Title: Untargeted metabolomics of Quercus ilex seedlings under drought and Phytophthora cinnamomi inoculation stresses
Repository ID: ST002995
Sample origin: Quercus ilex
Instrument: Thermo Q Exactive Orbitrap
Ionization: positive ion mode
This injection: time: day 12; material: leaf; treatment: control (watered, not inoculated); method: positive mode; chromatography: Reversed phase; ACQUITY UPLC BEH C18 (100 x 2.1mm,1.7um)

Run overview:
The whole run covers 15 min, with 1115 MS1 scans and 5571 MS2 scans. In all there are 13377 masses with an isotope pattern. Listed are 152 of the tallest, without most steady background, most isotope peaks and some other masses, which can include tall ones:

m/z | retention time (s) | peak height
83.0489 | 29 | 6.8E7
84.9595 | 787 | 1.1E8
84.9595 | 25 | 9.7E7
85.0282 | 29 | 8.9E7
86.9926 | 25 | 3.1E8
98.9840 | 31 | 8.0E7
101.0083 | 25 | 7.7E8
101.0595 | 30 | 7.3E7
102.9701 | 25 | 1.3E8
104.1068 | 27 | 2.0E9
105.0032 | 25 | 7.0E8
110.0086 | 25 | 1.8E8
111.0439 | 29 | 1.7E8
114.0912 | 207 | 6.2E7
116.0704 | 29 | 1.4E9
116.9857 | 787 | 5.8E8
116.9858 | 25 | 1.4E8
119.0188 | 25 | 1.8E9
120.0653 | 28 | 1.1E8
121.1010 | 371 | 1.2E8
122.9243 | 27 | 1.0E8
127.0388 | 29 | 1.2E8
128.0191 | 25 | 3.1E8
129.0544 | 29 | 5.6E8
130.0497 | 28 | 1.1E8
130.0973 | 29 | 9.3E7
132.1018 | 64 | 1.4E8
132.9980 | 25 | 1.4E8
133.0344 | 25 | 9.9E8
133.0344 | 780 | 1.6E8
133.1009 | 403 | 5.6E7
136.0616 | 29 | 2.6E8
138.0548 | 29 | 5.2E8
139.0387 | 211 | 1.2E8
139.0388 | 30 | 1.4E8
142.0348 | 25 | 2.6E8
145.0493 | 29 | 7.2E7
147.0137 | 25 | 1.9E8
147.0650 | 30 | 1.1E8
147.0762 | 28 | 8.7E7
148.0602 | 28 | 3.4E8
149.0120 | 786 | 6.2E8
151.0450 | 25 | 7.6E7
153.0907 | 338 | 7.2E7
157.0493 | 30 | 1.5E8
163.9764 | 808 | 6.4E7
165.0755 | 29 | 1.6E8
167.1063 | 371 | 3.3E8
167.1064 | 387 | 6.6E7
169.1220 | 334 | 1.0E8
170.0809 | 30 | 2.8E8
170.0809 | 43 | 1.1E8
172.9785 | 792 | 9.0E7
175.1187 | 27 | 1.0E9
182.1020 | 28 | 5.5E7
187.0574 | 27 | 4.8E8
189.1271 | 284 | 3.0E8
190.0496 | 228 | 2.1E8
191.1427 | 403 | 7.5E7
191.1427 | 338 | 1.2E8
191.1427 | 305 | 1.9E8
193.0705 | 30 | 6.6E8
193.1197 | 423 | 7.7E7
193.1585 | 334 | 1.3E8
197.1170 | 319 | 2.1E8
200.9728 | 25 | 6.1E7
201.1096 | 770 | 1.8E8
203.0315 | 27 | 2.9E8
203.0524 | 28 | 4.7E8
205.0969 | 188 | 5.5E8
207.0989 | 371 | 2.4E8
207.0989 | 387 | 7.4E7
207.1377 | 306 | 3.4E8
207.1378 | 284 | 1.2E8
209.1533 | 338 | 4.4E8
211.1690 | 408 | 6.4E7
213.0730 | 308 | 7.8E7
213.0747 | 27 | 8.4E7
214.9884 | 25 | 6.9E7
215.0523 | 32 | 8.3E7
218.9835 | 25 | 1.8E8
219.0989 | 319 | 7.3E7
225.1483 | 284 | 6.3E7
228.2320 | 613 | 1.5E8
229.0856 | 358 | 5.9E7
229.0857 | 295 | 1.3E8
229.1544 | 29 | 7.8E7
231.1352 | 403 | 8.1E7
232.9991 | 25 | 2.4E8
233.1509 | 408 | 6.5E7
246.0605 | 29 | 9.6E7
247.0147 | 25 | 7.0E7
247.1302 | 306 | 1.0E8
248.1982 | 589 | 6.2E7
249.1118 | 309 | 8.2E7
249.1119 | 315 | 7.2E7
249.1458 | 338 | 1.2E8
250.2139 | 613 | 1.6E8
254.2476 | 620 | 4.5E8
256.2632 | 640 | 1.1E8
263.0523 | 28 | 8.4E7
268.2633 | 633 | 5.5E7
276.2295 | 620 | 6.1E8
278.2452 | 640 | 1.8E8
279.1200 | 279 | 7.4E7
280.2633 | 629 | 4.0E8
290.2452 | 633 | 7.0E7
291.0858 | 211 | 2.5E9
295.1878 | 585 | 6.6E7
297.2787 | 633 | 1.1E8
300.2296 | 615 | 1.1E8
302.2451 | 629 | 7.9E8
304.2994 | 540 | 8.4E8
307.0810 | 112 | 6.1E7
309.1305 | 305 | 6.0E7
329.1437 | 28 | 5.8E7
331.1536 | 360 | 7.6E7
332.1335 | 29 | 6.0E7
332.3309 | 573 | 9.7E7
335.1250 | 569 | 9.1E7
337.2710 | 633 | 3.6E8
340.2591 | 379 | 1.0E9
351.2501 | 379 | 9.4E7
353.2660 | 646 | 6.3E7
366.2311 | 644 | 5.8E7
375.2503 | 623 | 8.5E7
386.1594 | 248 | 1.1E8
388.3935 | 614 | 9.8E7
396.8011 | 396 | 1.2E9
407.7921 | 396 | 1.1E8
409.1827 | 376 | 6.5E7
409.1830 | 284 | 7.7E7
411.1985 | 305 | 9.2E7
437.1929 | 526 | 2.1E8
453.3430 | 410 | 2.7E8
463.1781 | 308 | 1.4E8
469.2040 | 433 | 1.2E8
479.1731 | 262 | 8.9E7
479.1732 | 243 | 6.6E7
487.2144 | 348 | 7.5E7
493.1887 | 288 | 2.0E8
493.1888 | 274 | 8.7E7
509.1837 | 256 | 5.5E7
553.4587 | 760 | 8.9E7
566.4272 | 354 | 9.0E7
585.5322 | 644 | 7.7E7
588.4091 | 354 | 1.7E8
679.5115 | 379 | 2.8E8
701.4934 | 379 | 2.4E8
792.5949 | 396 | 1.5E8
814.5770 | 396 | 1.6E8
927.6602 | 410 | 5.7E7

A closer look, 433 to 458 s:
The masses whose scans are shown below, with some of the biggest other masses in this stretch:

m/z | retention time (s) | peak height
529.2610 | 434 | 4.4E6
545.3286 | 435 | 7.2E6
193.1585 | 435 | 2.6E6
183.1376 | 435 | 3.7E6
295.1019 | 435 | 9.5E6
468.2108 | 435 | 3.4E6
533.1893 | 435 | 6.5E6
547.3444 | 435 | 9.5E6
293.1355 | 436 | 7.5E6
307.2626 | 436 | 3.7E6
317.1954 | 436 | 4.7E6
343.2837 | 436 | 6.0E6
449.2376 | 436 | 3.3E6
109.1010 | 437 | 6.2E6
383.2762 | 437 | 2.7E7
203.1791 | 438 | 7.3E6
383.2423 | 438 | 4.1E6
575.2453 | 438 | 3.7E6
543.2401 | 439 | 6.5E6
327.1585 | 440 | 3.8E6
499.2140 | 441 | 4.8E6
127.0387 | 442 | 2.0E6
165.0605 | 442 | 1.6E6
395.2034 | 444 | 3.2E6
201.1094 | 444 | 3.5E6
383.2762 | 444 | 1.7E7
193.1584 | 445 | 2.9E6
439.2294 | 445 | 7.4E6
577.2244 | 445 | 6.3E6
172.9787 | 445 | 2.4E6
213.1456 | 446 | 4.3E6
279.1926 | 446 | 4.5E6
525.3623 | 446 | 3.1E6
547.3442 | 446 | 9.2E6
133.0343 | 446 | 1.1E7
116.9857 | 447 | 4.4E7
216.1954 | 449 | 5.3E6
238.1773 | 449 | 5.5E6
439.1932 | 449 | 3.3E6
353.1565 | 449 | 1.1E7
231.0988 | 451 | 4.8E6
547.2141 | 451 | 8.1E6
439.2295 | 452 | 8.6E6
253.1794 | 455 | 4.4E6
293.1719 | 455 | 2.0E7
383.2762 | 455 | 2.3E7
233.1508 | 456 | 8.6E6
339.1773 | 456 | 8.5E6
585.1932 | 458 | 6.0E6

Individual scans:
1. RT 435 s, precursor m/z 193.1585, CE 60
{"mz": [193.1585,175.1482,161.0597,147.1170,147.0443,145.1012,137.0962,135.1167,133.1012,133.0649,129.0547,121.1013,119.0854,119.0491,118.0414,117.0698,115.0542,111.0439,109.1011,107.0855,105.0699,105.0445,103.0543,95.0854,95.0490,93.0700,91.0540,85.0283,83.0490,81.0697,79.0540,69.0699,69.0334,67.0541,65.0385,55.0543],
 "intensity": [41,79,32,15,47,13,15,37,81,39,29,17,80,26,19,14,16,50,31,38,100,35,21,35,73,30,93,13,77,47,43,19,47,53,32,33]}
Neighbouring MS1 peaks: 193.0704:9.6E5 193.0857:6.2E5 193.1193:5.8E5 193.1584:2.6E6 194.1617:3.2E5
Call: Ion formula C13H21O+; adduct and structure open.
Fragment ions: 55.0543 C4H7+; 65.0385 C5H5+; 67.0541 C5H7+; 69.0334 C4H5O+; 69.0699 C5H9+; 79.0540 C6H7+; 81.0697 C6H9+; 83.0490 C5H7O+; 91.0540 C7H7+; 93.0700 C7H9+; 95.0490 C6H7O+ loss of C7H14; 95.0854 C7H11+ loss of C6H10O; 103.0543 C8H7+; 105.0699 C8H9+ loss of C5H12O; 107.0855 C8H11+ loss of C5H10O; 109.1011 C8H13+ loss of C5H8O; 119.0854 C9H11+ loss of C4H10O; 121.1013 C9H13+ loss of C4H8O; 133.1012 C10H13+ loss of C3H8O; 135.1167 C10H15+ loss of C3H6O; 137.0962 C9H13O+ loss of C4H8; 145.1012 C11H13+; 147.1170 C11H15+ loss of C2H6O; 175.1482 C13H19+ loss of H2O; 193.1585 C13H21O+ precursor

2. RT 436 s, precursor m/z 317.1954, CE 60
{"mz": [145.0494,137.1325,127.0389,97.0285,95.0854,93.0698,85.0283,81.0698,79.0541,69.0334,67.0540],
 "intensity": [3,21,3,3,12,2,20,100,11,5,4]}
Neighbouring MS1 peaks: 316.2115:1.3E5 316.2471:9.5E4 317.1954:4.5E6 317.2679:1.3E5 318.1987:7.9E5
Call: Ion C16H29O6+, likely [M+H]+ of C16H28O6; structure open.
Fragment ions: 69.0334 C4H5O+; 79.0541 C6H7+; 81.0698 C6H9+; 85.0283 C4H5O2+; 95.0854 C7H11+; 137.1325 C10H17+

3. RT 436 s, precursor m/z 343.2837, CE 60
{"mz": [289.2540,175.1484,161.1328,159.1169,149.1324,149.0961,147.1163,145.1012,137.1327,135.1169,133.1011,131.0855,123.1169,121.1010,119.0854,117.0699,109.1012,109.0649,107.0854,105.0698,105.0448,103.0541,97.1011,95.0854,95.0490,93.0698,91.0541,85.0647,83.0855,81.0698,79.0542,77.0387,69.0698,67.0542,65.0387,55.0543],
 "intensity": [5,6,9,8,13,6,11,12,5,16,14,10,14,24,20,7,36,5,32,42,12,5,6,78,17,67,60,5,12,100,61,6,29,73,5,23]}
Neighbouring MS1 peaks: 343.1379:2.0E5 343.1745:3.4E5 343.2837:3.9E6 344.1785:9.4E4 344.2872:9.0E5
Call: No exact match. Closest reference: FA 20:3;O2 ([M+H]+ 339.2530), shifted by +4.0313 (+H4). That gives C20H38O4 ([M+H]+). Reads as four more hydrogens. The formula is firmer than the structure.
Fragment ions: 55.0543 C4H7+; 67.0542 C5H7+; 69.0698 C5H9+; 79.0542 C6H7+; 81.0698 C6H9+; 83.0855 C6H11+; 85.0647 C5H9O+; 91.0541 C7H7+; 93.0698 C7H9+; 95.0490 C6H7O+; 95.0854 C7H11+; 97.1011 C7H13+; 105.0698 C8H9+; 107.0854 C8H11+; 109.0649 C7H9O+; 109.1012 C8H13+; 119.0854 C9H11+; 121.1010 C9H13+; 123.1169 C9H15+; 131.0855 C10H11+; 133.1011 C10H13+; 135.1169 C10H15+; 137.1327 C10H17+; 145.1012 C11H13+; 147.1163 C11H15+; 149.0961 C10H13O+; 149.1324 C11H17+; 175.1484 C13H19+

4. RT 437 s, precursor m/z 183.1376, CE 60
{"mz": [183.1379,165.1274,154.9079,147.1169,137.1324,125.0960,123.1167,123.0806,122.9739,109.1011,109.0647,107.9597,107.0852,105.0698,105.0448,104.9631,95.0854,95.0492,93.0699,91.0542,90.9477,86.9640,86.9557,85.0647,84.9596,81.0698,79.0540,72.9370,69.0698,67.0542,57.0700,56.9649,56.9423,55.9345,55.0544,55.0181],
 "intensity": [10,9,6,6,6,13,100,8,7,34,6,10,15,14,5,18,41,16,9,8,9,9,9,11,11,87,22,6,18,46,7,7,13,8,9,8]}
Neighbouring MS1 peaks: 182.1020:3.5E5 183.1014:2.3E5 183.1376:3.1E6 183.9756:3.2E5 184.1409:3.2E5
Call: Ion formula C11H19O2+; adduct and structure open.
Candidates, with the chance of each: 6-(3-hexenyl)tetrahydro-2H-pyran-2-one, CCC=CCCC1CCCC(=O)O1 as [M+H]+, p=0.11; CC(O)CCCCCC1CCC(=O)O1 as [M+H-H2O]+ (in silico), p=0.08; 4-Hydroxy-4-methyl-7-decenoic acid gamma-lactone, CCC=CCCC1(C)CCC(=O)O1 as [M+H]+, p=0.03; not listed, p=0.78
Fragment ions: 55.0181 C3H3O+; 55.0544 C4H7+; 57.0700 C4H9+; 67.0542 C5H7+; 69.0698 C5H9+; 79.0540 C6H7+; 81.0698 C6H9+; 85.0647 C5H9O+ loss of C6H10O; 91.0542 C7H7+; 93.0699 C7H9+ loss of C4H10O2; 95.0492 C6H7O+ loss of C5H12O; 95.0854 C7H11+ loss of C4H8O2; 105.0698 C8H9+; 107.0852 C8H11+ loss of C3H8O2; 109.0647 C7H9O+ loss of C4H10O; 109.1011 C8H13+ loss of C3H6O2; 123.0806 C8H11O+ loss of C3H8O; 123.1167 C9H15+ loss of C2H4O2; 125.0960 C8H13O+ loss of C3H6O; 137.1324 C10H17+ loss of CH2O2; 147.1169 C11H15+ loss of 2 H2O; 165.1274 C11H17O+ loss of H2O; 183.1379 C11H19O2+ precursor

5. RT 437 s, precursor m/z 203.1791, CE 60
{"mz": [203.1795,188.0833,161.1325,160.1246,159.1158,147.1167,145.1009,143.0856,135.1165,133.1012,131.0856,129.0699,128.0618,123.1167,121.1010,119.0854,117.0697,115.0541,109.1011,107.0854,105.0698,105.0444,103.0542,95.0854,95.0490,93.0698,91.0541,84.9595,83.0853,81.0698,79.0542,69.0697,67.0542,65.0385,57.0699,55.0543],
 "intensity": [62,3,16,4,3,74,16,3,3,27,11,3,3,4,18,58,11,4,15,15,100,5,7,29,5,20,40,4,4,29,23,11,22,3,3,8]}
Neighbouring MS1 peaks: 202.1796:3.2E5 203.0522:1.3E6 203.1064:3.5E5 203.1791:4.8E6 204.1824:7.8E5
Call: Ion formula C15H23+; adduct and structure open.
Fragment ions: 55.0543 C4H7+; 67.0542 C5H7+; 69.0697 C5H9+; 79.0542 C6H7+; 81.0698 C6H9+; 91.0541 C7H7+; 93.0698 C7H9+; 95.0854 C7H11+; 103.0542 C8H7+; 105.0698 C8H9+ loss of C7H14; 107.0854 C8H11+ loss of C7H12; 109.1011 C8H13+ loss of C7H10; 117.0697 C9H9+ loss of C6H14; 119.0854 C9H11+ loss of C6H12; 121.1010 C9H13+ loss of C6H10; 131.0856 C10H11+ loss of C5H12; 133.1012 C10H13+ loss of C5H10; 145.1009 C11H13+ loss of C4H10; 147.1167 C11H15+ loss of C4H8; 161.1325 C12H17+ loss of C3H6; 203.1795 C15H23+ precursor

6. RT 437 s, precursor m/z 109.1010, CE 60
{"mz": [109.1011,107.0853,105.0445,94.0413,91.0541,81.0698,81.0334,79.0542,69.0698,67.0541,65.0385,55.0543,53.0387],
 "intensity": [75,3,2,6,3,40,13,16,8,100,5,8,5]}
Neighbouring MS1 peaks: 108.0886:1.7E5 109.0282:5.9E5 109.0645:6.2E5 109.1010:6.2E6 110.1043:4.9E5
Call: Ion formula C8H13+; adduct and structure open.
Fragment ions: 53.0387 C4H5+ loss of C4H8; 55.0543 C4H7+ loss of C4H6; 65.0385 C5H5+ loss of C3H8; 67.0541 C5H7+ loss of C3H6; 69.0698 C5H9+ loss of C3H4; 79.0542 C6H7+ loss of C2H6; 81.0698 C6H9+ loss of C2H4; 109.1011 C8H13+ precursor

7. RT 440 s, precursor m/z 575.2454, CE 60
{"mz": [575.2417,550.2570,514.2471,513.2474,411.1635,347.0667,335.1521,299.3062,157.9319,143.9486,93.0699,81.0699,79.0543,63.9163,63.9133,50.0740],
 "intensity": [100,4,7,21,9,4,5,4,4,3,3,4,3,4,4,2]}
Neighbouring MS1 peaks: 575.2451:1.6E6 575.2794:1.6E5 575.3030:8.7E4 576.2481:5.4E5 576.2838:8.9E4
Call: By mass alone: 93.0699 C7H9+, 81.0699 C6H9+, 79.0543 C6H7+. No formula scored well. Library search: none.

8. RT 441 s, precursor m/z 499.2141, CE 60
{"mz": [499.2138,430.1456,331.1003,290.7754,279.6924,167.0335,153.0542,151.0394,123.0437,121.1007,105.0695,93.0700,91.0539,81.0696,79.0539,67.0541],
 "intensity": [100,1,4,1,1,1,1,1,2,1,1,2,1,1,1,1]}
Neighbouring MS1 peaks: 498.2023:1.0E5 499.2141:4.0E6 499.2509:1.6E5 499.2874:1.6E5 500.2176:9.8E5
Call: Ion C22H36NaO11+, likely [M+Na]+ of C22H36O11; structure open. This ion alone may not settle the call.
Fragment ions: 67.0541 C5H7+; 79.0539 C6H7+; 81.0696 C6H9+; 91.0539 C7H7+; 93.0700 C7H9+; 105.0695 C8H9+; 121.1007 C9H13+; 123.0437 C7H7O2+; 151.0394 C8H7O3+; 153.0542 C8H9O3+; 167.0335 C8H7O4+; 331.1003 C12H20NaO9+; 499.2138 C22H36NaO11+ precursor

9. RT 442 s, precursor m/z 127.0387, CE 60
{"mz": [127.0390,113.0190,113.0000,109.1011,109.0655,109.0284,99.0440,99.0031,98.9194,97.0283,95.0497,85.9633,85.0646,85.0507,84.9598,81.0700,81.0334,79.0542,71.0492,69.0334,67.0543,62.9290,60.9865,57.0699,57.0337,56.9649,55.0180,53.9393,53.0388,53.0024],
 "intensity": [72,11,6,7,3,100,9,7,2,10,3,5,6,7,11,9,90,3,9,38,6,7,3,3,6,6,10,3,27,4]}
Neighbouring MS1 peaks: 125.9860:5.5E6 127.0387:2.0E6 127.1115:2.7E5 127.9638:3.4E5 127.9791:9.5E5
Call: Ion formula C6H7O3+; adduct and structure open. Likely class: Organooxygen compounds.
Fragment ions: 53.0388 C4H5+ loss of C2H2O3; 55.0180 C3H3O+ loss of C3H4O2; 57.0337 C3H5O+ loss of C3H2O2; 69.0334 C4H5O+ loss of C2H2O2; 71.0492 C4H7O+ loss of C2O2; 81.0334 C5H5O+ loss of CH2O2; 97.0283 C5H5O2+ loss of CH2O; 99.0440 C5H7O2+ loss of CO; 109.0284 C6H5O2+ loss of H2O; 127.0390 C6H7O3+ precursor

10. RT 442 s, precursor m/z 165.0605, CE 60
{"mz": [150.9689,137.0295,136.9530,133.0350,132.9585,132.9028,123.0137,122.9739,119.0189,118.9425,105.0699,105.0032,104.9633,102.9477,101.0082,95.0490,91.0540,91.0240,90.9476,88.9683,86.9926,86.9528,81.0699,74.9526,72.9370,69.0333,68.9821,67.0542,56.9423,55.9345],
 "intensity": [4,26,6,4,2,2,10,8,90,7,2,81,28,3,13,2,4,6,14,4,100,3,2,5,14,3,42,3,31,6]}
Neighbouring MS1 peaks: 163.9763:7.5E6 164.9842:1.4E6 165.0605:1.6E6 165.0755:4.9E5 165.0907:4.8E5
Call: Probably not a sample metabolite as such: magnesium adduct ion, MgC4H13O5+. The spectrum may be mixed.

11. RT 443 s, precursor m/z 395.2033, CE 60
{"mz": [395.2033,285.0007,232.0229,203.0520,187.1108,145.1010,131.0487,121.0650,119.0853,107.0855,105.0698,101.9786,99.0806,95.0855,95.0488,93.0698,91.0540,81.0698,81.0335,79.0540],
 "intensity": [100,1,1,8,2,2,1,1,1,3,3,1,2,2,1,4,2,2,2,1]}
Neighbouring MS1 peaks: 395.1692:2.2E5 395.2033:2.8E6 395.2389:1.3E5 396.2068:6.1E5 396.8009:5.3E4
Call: By mass alone: 145.1010 C11H13+, 131.0487 C9H7O+, 121.0650 C8H9O+, 119.0853 C9H11+, 107.0855 C8H11+, 105.0698 C8H9+, 99.0806 C6H11O+, 95.0855 C7H11+, 95.0488 C6H7O+, 93.0698 C7H9+, 91.0540 C7H7+, 81.0698 C6H9+, 81.0335 C5H5O+, 79.0540 C6H7+. Possible markers: 91.0540 (benzyl or tropylium). Ranked ion formulas (unconfirmed): C19H32NaO7+, score 0.47. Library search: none.

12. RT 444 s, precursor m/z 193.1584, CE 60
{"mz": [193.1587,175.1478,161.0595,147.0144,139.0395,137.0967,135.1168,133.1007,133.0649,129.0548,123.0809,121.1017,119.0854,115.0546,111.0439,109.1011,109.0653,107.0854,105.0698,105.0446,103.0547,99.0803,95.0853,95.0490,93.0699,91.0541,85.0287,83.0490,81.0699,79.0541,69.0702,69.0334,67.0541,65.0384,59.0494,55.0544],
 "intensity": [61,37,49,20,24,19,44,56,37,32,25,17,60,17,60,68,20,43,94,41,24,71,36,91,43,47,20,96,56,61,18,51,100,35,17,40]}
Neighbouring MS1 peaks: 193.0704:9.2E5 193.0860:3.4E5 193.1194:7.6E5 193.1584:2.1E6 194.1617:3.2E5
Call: Ion C13H21O+, likely [M+H]+ of C13H20O; structure open.
Candidates for C13H20O [M+H]+, with the chance of each: Ionone, CC(=O)C=CC1C(C)=CCCC1(C)C, p=0.09; pseudoionone, CC(=O)C=CC=C(C)CCC=C(C)C, p=0.09; not listed, p=0.82
Fragment ions: 55.0544 C4H7+; 59.0494 C3H7O+; 65.0384 C5H5+; 67.0541 C5H7+; 69.0334 C4H5O+; 69.0702 C5H9+; 79.0541 C6H7+; 81.0699 C6H9+; 83.0490 C5H7O+; 91.0541 C7H7+; 93.0699 C7H9+; 95.0490 C6H7O+ loss of C7H14; 95.0853 C7H11+ loss of C6H10O; 99.0803 C6H11O+ loss of C7H10; 103.0547 C8H7+; 105.0698 C8H9+ loss of C5H12O; 107.0854 C8H11+ loss of C5H10O; 109.0653 C7H9O+ loss of C6H12; 109.1011 C8H13+ loss of C5H8O; 119.0854 C9H11+ loss of C4H10O; 121.1017 C9H13+ loss of C4H8O; 123.0809 C8H11O+ loss of C5H10; 133.1007 C10H13+ loss of C3H8O; 135.1168 C10H15+ loss of C3H6O; 137.0967 C9H13O+ loss of C4H8; 175.1478 C13H19+ loss of H2O; 193.1587 C13H21O+ precursor

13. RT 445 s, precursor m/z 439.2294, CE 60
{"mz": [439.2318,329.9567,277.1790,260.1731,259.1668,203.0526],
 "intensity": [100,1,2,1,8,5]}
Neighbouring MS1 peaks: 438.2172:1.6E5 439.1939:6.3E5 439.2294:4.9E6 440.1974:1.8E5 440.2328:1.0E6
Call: Ion C21H36NaO8+, likely [M+Na]+ of C21H36O8; structure open. Likely class: Prenol lipids.
Fragment ions: 203.0526 C6H12NaO6+; 259.1668 C15H24NaO2+; 277.1790 C17H25O3+; 439.2318 C21H36NaO8+ precursor

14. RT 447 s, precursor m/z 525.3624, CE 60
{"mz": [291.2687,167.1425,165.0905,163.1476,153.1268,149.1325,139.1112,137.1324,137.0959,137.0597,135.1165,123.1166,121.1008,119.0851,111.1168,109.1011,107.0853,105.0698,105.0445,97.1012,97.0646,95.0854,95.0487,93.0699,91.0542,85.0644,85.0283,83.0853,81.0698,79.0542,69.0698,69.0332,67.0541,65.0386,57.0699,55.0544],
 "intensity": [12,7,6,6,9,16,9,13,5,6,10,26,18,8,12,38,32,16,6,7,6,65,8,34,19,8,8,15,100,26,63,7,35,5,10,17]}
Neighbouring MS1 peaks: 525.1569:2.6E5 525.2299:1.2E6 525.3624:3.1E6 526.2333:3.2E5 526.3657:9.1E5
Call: C26H53O10+ fits the precursor's mass; [M+H]+ of C26H52O10. Structure not assigned.
Fragment ions: 55.0544 C4H7+; 57.0699 C4H9+; 65.0386 C5H5+; 67.0541 C5H7+; 69.0332 C4H5O+; 69.0698 C5H9+; 79.0542 C6H7+; 81.0698 C6H9+; 83.0853 C6H11+; 85.0283 C4H5O2+; 85.0644 C5H9O+; 91.0542 C7H7+; 93.0699 C7H9+; 95.0487 C6H7O+; 95.0854 C7H11+; 97.0646 C6H9O+; 97.1012 C7H13+; 105.0698 C8H9+; 107.0853 C8H11+; 109.1011 C8H13+; 111.1168 C8H15+; 119.0851 C9H11+; 121.1008 C9H13+; 123.1166 C9H15+; 135.1165 C10H15+; 137.0597 C8H9O2+; 137.0959 C9H13O+; 137.1324 C10H17+; 139.1112 C9H15O+; 149.1325 C11H17+; 153.1268 C10H17O+; 163.1476 C12H19+; 165.0905 C10H13O2+; 167.1425 C11H19O+

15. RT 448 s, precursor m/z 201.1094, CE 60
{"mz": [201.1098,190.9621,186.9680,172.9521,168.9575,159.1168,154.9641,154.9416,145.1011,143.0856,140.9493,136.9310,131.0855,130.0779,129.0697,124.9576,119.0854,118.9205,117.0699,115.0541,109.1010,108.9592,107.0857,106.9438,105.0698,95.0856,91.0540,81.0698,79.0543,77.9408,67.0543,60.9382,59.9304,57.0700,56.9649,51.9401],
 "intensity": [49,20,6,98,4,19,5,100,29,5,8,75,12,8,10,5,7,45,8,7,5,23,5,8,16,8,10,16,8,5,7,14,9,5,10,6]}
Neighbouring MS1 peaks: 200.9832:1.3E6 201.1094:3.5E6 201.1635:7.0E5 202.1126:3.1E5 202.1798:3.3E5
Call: Reads as inorganic or metal-containing ion.

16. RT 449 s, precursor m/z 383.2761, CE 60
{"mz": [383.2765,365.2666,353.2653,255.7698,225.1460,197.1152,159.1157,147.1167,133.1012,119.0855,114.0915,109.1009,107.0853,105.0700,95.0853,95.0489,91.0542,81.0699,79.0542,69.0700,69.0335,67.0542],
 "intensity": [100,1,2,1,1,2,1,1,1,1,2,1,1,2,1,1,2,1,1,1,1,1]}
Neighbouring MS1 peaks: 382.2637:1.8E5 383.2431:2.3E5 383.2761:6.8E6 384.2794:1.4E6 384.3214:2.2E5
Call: Tentative composition C20H40NaO5+. This spectrum alone may not be enough to confirm it.
Fragment ions: 67.0542 C5H7+; 69.0335 C4H5O+; 69.0700 C5H9+; 79.0542 C6H7+; 81.0699 C6H9+; 91.0542 C7H7+; 95.0489 C6H7O+; 95.0853 C7H11+; 105.0700 C8H9+; 107.0853 C8H11+; 109.1009 C8H13+; 119.0855 C9H11+; 133.1012 C10H13+; 147.1167 C11H15+; 159.1157 C12H15+; 197.1152 C9H18NaO3+; 225.1460 C11H22NaO3+; 353.2653 C19H38NaO4+ loss of CH2O; 365.2666 C20H38NaO4+ loss of H2O; 383.2765 C20H40NaO5+ precursor

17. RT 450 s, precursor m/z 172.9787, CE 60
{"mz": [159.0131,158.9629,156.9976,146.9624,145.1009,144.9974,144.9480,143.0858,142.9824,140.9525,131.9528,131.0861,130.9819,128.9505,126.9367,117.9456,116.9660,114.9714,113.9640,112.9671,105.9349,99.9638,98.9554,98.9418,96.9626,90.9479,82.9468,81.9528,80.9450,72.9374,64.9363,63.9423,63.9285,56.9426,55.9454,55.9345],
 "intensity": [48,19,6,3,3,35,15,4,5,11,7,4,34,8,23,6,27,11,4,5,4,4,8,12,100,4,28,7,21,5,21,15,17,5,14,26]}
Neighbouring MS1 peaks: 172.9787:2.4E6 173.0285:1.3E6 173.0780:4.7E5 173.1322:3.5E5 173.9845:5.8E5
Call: Reads as inorganic or metal-containing ion. The spectrum may be mixed.

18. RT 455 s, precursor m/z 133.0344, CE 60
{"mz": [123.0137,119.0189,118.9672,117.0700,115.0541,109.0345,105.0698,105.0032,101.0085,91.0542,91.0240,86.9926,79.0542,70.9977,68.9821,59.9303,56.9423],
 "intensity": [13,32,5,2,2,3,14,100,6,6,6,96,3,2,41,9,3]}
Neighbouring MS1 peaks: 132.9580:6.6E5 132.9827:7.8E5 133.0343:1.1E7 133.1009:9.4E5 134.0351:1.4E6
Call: Probably not a sample metabolite as such: magnesium adduct ion, MgC3H9O4+.

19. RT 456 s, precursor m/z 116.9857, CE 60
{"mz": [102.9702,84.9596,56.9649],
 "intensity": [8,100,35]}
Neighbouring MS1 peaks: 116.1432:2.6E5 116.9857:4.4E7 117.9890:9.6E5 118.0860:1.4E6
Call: Reads as inorganic or metal-containing ion.

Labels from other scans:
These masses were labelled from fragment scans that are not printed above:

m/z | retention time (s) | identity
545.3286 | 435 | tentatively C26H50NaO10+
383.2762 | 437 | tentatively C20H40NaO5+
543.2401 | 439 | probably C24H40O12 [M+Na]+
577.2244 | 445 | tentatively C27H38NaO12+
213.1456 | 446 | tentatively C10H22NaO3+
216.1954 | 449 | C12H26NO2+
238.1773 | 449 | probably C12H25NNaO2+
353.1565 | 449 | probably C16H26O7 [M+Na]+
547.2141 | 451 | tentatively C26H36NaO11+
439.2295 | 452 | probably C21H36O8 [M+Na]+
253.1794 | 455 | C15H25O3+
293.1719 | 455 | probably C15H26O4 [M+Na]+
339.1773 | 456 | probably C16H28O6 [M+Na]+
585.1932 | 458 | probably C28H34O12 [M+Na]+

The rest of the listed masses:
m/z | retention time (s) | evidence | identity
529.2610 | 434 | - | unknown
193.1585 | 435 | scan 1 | C13H21O+
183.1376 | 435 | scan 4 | C11H19O2+
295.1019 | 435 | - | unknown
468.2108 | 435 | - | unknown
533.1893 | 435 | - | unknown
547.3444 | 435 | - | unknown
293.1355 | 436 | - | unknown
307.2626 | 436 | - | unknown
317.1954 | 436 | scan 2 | probably C16H28O6 [M+H]+
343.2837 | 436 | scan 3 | probably C20H38O4 [M+H]+
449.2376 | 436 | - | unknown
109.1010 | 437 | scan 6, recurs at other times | C8H13+ (perhaps background, or a peak's tail)
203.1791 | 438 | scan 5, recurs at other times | C15H23+ (perhaps background, or a peak's tail)
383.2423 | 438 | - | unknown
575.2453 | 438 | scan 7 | unknown
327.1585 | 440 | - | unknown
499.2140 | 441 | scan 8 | probably C22H36O11 [M+Na]+
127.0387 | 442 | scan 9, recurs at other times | C6H7O3+ (perhaps background, or a peak's tail)
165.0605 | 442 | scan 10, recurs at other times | probably a magnesium adduct ion (perhaps background, or a peak's tail)
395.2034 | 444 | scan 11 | unknown
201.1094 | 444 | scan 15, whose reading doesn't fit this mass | unknown
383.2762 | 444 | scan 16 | tentatively C20H40NaO5+
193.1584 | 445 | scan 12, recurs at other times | probably C13H20O [M+H]+ (perhaps background, or a peak's tail)
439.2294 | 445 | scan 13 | probably C21H36O8 [M+Na]+
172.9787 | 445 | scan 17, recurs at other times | probably an inorganic or metal-containing ion (perhaps background, or a peak's tail)
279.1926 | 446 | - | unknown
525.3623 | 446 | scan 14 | probably C26H52O10 [M+H]+
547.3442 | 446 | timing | probably [M+Na]+ of the molecule that gives 525.3623 (C26H52O10)
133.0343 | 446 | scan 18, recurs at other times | probably a magnesium adduct ion (perhaps background, or a peak's tail)
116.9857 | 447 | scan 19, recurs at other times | probably an inorganic or metal-containing ion (perhaps background, or a peak's tail)
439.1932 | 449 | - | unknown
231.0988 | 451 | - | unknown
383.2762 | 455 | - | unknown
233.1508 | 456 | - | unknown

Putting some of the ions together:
- At 446 s, 2 masses probably come from one molecule, C26H52O10: 525.3623 [M+H]+ and 547.3442 [M+Na]+.